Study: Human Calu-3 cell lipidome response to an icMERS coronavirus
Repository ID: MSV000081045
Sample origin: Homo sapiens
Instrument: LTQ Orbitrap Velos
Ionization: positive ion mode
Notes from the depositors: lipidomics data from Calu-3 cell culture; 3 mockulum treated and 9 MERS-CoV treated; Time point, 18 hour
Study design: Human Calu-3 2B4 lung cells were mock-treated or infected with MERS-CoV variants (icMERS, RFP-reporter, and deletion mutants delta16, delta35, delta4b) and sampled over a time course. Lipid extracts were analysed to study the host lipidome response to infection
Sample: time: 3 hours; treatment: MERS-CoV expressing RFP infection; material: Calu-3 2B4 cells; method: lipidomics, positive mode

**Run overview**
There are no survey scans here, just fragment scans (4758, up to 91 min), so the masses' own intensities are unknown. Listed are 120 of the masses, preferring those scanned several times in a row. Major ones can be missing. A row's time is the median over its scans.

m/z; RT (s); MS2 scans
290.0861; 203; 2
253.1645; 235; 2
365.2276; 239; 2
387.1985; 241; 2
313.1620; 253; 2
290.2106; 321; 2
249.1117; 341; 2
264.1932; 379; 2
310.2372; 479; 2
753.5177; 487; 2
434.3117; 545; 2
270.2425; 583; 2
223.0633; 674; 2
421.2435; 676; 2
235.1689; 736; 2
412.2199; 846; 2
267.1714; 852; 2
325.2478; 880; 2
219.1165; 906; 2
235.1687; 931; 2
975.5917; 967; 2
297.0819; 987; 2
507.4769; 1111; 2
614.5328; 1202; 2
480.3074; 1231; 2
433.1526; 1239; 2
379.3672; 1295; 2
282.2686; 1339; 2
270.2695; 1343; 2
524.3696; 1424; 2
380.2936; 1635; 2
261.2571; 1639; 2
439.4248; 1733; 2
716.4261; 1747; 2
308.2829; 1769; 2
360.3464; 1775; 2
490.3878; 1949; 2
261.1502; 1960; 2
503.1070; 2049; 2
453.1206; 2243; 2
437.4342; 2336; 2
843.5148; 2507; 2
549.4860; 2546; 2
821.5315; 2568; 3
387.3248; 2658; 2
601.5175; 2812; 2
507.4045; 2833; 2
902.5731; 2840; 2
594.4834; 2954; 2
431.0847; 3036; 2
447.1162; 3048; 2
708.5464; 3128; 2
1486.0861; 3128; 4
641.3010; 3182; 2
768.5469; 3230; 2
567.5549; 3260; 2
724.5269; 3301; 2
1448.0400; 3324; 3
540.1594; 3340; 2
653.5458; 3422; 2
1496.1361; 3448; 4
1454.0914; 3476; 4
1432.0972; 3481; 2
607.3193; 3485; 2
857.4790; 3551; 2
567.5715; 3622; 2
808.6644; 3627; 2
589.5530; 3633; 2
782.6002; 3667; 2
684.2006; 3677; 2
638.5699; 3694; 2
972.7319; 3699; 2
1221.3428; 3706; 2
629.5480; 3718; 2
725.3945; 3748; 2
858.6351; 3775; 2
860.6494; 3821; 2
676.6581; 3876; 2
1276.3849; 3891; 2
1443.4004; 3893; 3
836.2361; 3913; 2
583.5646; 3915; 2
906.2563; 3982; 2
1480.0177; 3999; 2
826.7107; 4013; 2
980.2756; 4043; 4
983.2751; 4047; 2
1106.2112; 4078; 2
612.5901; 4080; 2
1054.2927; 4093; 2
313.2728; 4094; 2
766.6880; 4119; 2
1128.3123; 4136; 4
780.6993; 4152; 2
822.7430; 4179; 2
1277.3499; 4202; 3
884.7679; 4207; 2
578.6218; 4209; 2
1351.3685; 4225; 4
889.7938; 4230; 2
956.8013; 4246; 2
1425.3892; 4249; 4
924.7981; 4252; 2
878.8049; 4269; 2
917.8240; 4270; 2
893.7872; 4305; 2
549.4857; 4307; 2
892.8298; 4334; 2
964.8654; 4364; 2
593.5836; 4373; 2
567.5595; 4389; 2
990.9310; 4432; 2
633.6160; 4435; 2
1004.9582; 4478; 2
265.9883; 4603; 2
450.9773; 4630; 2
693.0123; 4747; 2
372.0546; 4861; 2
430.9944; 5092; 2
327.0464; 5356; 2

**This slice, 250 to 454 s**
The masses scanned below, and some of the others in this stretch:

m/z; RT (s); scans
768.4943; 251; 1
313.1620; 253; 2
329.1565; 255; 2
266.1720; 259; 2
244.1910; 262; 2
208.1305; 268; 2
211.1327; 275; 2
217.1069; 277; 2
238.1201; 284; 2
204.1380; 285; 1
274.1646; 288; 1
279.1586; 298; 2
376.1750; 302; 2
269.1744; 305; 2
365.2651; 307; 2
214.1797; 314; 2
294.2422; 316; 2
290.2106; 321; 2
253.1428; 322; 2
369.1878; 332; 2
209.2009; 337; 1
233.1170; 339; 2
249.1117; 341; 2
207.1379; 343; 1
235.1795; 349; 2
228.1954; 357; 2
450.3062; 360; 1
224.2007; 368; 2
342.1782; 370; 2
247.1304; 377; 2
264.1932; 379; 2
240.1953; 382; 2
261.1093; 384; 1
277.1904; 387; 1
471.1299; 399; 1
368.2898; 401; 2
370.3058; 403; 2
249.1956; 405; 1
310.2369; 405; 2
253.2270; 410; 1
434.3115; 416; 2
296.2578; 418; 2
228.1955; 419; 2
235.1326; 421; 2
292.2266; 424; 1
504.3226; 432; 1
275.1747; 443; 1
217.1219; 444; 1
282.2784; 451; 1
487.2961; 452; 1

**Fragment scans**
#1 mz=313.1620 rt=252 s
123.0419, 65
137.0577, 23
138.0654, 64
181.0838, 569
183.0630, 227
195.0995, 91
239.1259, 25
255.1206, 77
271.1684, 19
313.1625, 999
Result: Likely formula C14H26O6 ([M+Na]+, ion C14H26NaO6+). Confidence 0.88.
Peak formulas, by exact mass:
123.0419 C5H8NaO2+ (C9H18O4 lost)
137.0577 C6H10NaO2+ (C8H16O4 lost)
181.0838 C8H14NaO3+ (C6H12O3 lost)
183.0630 C7H12NaO4+ (C7H14O2 lost)
195.0995 C9H16NaO3+ (C5H10O3 lost)
239.1259 C11H20NaO4+ (C3H6O2 lost)
255.1206 C11H20NaO5+ (C3H6O lost)
313.1625 C14H26NaO6+ precursor

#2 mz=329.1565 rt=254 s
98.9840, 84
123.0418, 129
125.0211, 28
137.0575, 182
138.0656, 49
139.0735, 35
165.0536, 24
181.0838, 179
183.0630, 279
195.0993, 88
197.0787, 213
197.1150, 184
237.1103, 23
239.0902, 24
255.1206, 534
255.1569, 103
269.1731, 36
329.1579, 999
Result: Losses from the precursor: C2H2O3 to 255.1569, C5H8O4 to 197.1150. Tentative formulas, best first: C14H26NaO7+, score 0.19. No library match.

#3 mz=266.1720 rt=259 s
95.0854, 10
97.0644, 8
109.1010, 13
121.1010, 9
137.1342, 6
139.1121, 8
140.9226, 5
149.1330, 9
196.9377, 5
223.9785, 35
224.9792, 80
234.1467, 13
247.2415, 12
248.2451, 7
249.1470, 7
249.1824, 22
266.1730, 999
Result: Composition C13H25NNaO3+; not identified further. Another ion of the same compound would help confirm this.

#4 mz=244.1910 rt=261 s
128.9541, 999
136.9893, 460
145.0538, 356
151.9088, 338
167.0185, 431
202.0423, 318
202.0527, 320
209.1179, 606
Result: Best ion formula, uncertain: C13H26NO3+. This scan alone may not settle the call.

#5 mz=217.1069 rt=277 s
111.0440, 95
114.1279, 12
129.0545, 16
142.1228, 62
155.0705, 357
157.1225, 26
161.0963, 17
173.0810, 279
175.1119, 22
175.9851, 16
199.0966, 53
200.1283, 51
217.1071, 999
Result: Best ion formula, uncertain: C10H17O5+. This spectrum alone may not be enough to confirm it. Confidence 0.66.
Candidates, with the chance of each:
Lactone G (AA-DEG), O=C1CCCCC(=O)OCCOCCO1 as [M+H]+ 0.27
bis(2-hydroxyethyl) hexanedioate, O=C(CCCCC(=O)OCCO)OCCO as [M+H-H2O]+ 0.11
none of these 0.62
Peak formulas, by exact mass:
111.0440 C6H7O2+ (C4H10O3 lost)
129.0545 C6H9O3+ (C4H8O2 lost)
155.0705 C8H11O3+ (C2H6O2 lost)
173.0810 C8H13O4+ (C2H4O lost)
199.0966 C10H15O4+ (H2O lost)
217.1071 C10H17O5+ precursor

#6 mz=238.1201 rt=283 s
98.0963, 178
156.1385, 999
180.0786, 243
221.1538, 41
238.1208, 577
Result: By mass alone: 156.1385 C9H18NO+, 98.0963 C6H12N+. Tentative formulas, best first: C9H21NO4P+, score 0.14. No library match.

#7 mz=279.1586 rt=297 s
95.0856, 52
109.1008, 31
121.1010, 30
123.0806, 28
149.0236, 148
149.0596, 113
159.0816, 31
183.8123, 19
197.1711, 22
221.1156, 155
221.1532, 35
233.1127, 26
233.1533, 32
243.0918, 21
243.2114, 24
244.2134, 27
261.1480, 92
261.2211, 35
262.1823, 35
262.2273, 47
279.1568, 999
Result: Losses from the precursor: H2O to 261.1480, CH2O2 to 233.1533. By mass alone: 123.0806 C8H11O+, 121.1010 C9H13+, 109.1008 C8H13+, 95.0856 C7H11+. No confident formula. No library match.

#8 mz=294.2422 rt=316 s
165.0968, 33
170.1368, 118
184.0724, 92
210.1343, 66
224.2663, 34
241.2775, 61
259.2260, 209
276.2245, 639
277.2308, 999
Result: Composition C18H32NO2+; not identified further. This scan alone may not settle the call. Some main peaks are unassigned, so the spectrum may be mixed.

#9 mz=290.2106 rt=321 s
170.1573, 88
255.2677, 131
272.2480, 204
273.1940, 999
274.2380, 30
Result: Best ion formula, uncertain: C18H28NO2+. Some main peaks are unassigned, so the spectrum may be mixed.

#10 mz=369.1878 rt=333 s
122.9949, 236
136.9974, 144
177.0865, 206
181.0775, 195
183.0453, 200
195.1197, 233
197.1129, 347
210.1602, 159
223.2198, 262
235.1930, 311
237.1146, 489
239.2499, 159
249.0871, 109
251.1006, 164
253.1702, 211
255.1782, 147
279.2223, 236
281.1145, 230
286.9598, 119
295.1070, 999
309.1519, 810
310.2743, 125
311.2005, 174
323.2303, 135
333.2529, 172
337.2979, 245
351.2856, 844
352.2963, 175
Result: Best ion formula, uncertain: C17H30NaO7+. This scan alone may not settle the call. Some main peaks are unassigned, so the spectrum may be mixed.

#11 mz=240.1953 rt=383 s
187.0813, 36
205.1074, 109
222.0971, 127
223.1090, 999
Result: Composition C14H26NO2+; not identified further. This scan alone may not settle the call. Some main peaks are unassigned, so the spectrum may be mixed.

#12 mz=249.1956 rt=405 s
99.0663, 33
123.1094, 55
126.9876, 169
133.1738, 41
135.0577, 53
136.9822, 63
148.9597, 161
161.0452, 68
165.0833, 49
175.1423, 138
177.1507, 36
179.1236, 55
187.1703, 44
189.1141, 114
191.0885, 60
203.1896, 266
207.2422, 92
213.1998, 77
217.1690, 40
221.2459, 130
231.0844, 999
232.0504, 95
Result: Best ion formula, uncertain: C15H25N2O+. Some main peaks are unassigned, so the spectrum may be mixed.

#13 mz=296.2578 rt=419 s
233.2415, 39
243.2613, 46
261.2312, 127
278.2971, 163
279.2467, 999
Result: Composition C18H34NO2+; not identified further. This scan alone may not settle the call. Some main peaks are unassigned, so the spectrum may be mixed.

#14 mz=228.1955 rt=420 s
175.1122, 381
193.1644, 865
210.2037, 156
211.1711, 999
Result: Best ion formula, uncertain: C13H26NO2+. Some main peaks are unassigned, so the spectrum may be mixed.

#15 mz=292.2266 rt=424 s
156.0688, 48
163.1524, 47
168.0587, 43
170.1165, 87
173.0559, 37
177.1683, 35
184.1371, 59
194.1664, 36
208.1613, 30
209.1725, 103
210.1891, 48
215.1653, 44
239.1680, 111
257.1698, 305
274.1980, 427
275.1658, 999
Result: Best ion formula, uncertain: C18H30NO2+. Some main peaks are unassigned, so the spectrum may be mixed.

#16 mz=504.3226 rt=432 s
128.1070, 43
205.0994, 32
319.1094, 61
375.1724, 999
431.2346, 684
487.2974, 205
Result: Best ion formula, uncertain: C29H47NO4P+. Confidence 0.59.
Candidates for C29H43O4P [M+NH4]+, with the chance of each:
CC(C)(C)c1cc2c(c(C(C)(C)C)c1)OP(=O)(O)Oc1c(cc(C(C)(C)C)cc1C(C)(C)C)C2 0.47
none of these 0.53
Peak formulas, by exact mass:
319.1094 C17H20O4P+ (C12H27N lost)
375.1724 C21H28O4P+ (C8H19N lost)
431.2346 C25H36O4P+ (C4H11N lost)
487.2974 C29H44O4P+ (NH3 lost)

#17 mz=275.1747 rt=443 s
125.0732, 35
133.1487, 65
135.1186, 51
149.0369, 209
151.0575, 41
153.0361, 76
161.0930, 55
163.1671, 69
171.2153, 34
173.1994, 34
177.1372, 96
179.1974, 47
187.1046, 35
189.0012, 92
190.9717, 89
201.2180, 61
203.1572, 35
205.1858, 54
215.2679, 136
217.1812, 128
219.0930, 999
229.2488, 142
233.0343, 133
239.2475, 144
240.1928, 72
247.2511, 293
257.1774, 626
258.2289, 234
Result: Best ion formula, uncertain: C16H23N2O2+. This scan alone may not settle the call. Some main peaks are unassigned, so the spectrum may be mixed.

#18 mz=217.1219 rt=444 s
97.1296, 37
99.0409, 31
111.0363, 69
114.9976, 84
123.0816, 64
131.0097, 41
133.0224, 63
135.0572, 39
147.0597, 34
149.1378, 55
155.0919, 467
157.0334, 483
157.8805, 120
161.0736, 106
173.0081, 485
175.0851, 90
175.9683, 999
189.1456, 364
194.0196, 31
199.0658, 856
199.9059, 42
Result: Best ion formula, uncertain: C14H17O2+. This scan alone may not settle the call. Some main peaks are unassigned, so the spectrum may be mixed.

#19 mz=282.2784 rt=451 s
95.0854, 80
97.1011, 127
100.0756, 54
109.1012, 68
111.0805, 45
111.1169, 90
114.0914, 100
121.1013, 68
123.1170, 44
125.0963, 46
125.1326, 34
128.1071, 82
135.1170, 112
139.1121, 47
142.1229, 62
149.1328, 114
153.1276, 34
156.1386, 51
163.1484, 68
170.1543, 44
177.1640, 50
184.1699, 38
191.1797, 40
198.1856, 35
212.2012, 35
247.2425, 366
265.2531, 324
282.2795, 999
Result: Tentatively the lipid FA 18:1 amide (C18H35NO, [M+H]+). Confidence 0.61.
Peak formulas, by exact mass:
95.0854 C7H11+ (C11H25NO lost)
97.1011 C7H13+ (C11H23NO lost)
100.0756 C5H10NO+ (C13H26 lost)
109.1012 C8H13+ (C10H23NO lost)
111.0805 C7H11O+ (C11H25N lost)
111.1169 C8H15+ (C10H21NO lost)
114.0914 C6H12NO+ (C12H24 lost)
121.1013 C9H13+
123.1170 C9H15+ (C9H21NO lost)
125.0963 C8H13O+ (C10H23N lost)
125.1326 C9H17+ (C9H19NO lost)
128.1071 C7H14NO+ (C11H22 lost)
135.1170 C10H15+
139.1121 C9H15O+ (C9H21N lost)
142.1229 C8H16NO+ (C10H20 lost)
149.1328 C11H17+
153.1276 C10H17O+ (C8H19N lost)
156.1386 C9H18NO+ (C9H18 lost)
170.1543 C10H20NO+ (C8H16 lost)
184.1699 C11H22NO+ (C7H14 lost)
198.1856 C12H24NO+ (C6H12 lost)
212.2012 C13H26NO+ (C5H10 lost)
247.2425 C18H31+ (H2O + NH3 lost)
265.2531 C18H33O+ (NH3 lost)
282.2795 C18H36NO+ precursor

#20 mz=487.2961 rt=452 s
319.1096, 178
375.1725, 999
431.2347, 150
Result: Tentatively CC(C)(C)c1cc2c(c(C(C)(C)C)c1)OP(=O)(O)Oc1c(cc(C(C)(C)C)cc1C(C)(C)C)C2 (C29H43O4P, [M+H]+). Confidence 0.54.
Candidates for C29H43O4P [M+H]+, with the chance of each:
CC(C)(C)c1cc2c(c(C(C)(C)C)c1)OP(=O)(O)Oc1c(cc(C(C)(C)C)cc1C(C)(C)C)C2 0.54
CC(C)(C)c1ccc2c(C(C)(C)C)c1Cc1c(C(C)(C)C)ccc(c1C(C)(C)C)OP(=O)(O)O2 0.04
COP1(=O)Oc2c(cc(C(C)(C)C)cc2C(C)(C)C)-c2cc(C(C)(C)C)cc(C(C)(C)C)c2O1 0.04
CC(C)(C)c1cc2c(c(C(C)(C)C)c1)Cc1c(cc(C(C)(C)C)cc1C(C)(C)C)OP(=O)(O)O2 0.04
none of these 0.34
Peak formulas, by exact mass:
319.1096 C17H20O4P+ (C12H24 lost)
375.1725 C21H28O4P+ (C8H16 lost)
431.2347 C25H36O4P+ (C4H8 lost)

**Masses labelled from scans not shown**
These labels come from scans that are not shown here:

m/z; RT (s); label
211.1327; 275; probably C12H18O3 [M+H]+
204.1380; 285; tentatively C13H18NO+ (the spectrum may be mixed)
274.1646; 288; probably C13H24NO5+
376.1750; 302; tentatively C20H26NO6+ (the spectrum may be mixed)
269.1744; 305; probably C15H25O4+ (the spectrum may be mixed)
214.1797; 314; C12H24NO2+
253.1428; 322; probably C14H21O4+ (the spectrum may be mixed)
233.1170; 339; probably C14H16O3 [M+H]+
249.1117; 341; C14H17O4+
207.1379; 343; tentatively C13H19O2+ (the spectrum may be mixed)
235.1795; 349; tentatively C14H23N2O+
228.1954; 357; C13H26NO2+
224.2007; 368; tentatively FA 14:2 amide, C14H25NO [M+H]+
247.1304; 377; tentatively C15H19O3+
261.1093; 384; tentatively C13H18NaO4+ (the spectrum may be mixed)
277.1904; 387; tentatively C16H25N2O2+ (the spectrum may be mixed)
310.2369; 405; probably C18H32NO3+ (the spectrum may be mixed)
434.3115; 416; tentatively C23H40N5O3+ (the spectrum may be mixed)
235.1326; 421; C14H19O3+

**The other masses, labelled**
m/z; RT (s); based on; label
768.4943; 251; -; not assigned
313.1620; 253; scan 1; probably C14H26O6 [M+Na]+
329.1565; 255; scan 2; not assigned
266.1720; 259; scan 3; probably C13H25NNaO3+
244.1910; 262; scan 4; tentatively C13H26NO3+
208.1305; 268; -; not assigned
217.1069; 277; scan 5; tentatively C10H17O5+
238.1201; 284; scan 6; not assigned
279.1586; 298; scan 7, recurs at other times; not assigned (perhaps background, or a peak's tail)
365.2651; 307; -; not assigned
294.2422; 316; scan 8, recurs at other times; probably C18H32NO2+ (the spectrum may be mixed) (perhaps background, or a peak's tail)
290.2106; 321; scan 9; tentatively C18H28NO2+ (the spectrum may be mixed)
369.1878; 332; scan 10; tentatively C17H30NaO7+ (the spectrum may be mixed)
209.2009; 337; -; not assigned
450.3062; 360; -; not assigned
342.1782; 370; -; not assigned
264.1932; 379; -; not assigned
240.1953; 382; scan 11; probably C14H26NO2+ (the spectrum may be mixed)
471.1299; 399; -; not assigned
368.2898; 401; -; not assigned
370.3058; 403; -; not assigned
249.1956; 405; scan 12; tentatively C15H25N2O+ (the spectrum may be mixed)
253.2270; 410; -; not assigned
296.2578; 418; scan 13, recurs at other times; probably C18H34NO2+ (the spectrum may be mixed) (perhaps background, or a peak's tail)
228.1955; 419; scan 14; tentatively C13H26NO2+ (the spectrum may be mixed)
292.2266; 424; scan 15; tentatively C18H30NO2+ (the spectrum may be mixed)
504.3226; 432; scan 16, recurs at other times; tentatively C29H47NO4P+ (perhaps background, or a peak's tail)
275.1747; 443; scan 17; tentatively C16H23N2O2+ (the spectrum may be mixed)
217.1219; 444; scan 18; tentatively C14H17O2+ (the spectrum may be mixed)
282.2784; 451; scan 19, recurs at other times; tentatively FA 18:1 amide, C18H35NO [M+H]+, usually a lab contaminant (perhaps background, or a peak's tail)
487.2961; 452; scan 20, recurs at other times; tentatively CC(C)(C)c1cc2c(c(C(C)(C)C)c1)OP(=O)(O)Oc1c(cc(C(C)(C)C)cc1C(C)(C)C)C2, C29H43O4P [M+H]+, usually a lab contaminant (perhaps background, or a peak's tail)